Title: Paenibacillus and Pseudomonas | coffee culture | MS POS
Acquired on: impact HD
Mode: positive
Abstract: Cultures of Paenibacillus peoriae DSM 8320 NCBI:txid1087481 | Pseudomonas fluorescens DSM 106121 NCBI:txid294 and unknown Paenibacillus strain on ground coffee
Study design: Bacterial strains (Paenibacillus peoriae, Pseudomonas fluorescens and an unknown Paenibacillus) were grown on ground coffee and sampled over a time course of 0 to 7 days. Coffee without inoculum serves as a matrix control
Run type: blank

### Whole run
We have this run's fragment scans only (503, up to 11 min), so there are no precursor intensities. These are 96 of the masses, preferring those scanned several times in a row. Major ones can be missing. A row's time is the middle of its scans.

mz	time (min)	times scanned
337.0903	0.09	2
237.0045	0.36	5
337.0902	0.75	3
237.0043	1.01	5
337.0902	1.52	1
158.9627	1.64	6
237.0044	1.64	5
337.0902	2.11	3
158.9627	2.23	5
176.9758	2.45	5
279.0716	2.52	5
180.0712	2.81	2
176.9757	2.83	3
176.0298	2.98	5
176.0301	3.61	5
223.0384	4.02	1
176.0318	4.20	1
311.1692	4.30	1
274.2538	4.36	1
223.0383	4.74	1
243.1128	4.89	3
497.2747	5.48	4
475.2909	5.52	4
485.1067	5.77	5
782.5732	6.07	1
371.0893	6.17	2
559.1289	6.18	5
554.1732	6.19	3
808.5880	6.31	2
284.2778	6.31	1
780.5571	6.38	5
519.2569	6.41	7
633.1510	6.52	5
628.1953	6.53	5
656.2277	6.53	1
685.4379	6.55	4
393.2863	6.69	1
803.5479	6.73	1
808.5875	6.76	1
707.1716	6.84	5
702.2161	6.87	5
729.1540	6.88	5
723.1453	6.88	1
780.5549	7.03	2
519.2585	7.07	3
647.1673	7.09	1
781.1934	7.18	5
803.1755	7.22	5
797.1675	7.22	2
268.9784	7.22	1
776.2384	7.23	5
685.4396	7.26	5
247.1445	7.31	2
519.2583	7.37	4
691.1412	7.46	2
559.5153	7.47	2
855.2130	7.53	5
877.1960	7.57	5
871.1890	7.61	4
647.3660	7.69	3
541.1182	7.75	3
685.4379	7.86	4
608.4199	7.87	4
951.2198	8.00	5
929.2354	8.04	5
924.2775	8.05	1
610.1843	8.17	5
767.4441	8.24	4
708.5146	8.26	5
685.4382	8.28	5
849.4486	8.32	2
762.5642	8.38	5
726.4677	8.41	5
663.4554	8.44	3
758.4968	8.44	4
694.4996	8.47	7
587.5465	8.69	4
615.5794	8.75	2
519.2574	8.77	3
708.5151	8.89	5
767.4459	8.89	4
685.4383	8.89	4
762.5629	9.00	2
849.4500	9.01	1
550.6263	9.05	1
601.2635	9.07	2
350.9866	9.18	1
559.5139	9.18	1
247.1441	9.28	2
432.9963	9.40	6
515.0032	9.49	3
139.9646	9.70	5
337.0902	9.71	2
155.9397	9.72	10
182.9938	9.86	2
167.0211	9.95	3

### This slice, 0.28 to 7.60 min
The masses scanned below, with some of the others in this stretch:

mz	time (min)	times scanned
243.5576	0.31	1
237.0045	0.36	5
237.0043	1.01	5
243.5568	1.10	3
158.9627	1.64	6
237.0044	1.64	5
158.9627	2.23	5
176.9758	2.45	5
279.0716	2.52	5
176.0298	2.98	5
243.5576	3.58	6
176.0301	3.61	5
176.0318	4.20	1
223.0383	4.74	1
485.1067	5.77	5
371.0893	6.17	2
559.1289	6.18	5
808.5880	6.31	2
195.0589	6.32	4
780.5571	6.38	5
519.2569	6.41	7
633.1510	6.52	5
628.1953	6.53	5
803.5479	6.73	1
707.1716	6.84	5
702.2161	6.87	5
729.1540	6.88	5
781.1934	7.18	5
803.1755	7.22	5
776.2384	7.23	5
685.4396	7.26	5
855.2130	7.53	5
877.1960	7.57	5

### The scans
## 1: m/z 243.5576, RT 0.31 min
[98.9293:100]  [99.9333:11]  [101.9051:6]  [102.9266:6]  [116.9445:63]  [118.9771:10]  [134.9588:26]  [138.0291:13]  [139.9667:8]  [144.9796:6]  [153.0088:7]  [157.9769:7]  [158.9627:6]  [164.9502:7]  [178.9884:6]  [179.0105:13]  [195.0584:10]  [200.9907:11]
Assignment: Likely inorganic or metal-containing ion.

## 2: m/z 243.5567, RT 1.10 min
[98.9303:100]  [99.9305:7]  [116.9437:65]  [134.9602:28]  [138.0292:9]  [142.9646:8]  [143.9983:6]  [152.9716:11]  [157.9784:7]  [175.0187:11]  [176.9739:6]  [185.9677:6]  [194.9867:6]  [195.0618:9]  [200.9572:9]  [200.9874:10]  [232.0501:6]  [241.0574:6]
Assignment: Likely inorganic or metal-containing ion.

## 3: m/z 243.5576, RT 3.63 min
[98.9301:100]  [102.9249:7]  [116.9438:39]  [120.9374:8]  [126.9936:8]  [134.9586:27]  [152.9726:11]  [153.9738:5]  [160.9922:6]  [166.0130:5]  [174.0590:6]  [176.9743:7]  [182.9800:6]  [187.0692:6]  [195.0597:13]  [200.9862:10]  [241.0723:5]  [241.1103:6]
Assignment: Likely inorganic or metal-containing ion.

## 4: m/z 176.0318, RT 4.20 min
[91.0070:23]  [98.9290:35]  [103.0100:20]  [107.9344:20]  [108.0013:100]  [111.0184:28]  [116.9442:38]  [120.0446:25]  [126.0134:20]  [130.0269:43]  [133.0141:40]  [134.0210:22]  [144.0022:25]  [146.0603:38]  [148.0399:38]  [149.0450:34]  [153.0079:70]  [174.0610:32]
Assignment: Losses from the precursor: C2H2O to 134.0210.

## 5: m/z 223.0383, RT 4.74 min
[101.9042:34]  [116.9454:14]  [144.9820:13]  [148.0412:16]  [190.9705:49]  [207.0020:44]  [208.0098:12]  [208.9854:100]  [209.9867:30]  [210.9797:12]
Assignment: Likely inorganic or metal-containing ion.

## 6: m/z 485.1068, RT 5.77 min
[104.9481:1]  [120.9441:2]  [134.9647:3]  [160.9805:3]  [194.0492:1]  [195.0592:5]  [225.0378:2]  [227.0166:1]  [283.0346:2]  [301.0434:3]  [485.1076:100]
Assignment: Likely inorganic or metal-containing ion. A better scan would help confirm this.

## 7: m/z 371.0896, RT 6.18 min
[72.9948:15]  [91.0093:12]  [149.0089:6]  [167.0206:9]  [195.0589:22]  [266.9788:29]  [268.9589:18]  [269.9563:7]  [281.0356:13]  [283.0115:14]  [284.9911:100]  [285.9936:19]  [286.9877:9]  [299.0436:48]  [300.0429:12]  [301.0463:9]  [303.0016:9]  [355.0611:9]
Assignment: Tentative formulas, best first: C19H19N2O2S2+ 0.20.

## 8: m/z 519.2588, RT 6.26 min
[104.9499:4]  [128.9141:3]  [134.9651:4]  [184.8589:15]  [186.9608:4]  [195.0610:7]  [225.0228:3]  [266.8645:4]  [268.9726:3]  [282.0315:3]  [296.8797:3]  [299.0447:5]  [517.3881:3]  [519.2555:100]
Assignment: Ion formula probably C26H40NaO9+.

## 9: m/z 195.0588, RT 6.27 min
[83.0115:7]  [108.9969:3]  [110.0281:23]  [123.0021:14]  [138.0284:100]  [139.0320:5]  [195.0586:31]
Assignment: Ion formula probably C10H12O2P+. May be an in-source fragment. Some main peaks are unassigned, so the spectrum may be mixed.

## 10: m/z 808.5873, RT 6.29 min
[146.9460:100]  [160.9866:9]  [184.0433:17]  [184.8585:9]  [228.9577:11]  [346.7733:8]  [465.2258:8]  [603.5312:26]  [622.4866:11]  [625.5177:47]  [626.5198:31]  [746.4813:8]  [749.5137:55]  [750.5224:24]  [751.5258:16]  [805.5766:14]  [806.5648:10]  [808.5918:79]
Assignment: Losses from the precursor: C3H9N to 749.5137. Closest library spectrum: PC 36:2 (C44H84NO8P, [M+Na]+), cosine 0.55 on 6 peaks; too weak to name it.

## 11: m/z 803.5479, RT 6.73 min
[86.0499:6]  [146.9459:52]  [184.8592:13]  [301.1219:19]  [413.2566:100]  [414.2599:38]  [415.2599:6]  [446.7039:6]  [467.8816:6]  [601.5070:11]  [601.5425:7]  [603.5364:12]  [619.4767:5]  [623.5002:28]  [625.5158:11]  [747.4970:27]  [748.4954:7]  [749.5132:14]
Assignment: Ion formula probably C48H76NaO8+. A better scan would help confirm this.

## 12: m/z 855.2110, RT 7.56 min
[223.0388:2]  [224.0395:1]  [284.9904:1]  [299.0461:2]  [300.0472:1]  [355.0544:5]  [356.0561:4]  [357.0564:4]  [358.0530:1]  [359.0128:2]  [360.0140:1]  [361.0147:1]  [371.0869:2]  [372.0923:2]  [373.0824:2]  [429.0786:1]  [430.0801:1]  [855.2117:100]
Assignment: Ion formula probably C42H40NaO18+. A better scan would help confirm this.
Annotated peaks:
- 373.0824: C24H14NaO3+
- 855.2117: C42H40NaO18+ precursor

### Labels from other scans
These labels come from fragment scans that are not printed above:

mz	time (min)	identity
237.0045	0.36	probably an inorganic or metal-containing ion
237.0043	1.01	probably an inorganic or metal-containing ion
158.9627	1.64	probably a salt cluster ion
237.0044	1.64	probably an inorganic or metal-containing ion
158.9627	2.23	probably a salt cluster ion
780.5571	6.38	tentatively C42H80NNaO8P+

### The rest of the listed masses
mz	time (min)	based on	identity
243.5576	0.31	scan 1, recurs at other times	probably an inorganic or metal-containing ion (perhaps background, or a peak's tail)
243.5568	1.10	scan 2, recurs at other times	probably an inorganic or metal-containing ion (perhaps background, or a peak's tail)
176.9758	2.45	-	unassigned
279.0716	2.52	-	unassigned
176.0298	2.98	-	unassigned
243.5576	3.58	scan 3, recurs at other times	probably an inorganic or metal-containing ion (perhaps background, or a peak's tail)
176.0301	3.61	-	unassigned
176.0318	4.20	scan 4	unassigned
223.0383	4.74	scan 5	probably an inorganic or metal-containing ion
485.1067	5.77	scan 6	probably an inorganic or metal-containing ion
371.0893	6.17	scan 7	unassigned
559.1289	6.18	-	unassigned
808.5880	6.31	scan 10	unassigned
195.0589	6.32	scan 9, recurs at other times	tentatively C10H12O2P+ (the spectrum may be mixed) (perhaps background, or a peak's tail)
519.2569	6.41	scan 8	tentatively C26H40NaO9+
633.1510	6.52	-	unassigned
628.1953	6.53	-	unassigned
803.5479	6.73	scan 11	tentatively C48H76NaO8+
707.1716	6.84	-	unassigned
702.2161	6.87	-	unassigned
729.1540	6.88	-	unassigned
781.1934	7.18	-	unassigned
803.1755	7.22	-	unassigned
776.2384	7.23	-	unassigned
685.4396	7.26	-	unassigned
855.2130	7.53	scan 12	tentatively C42H40NaO18+
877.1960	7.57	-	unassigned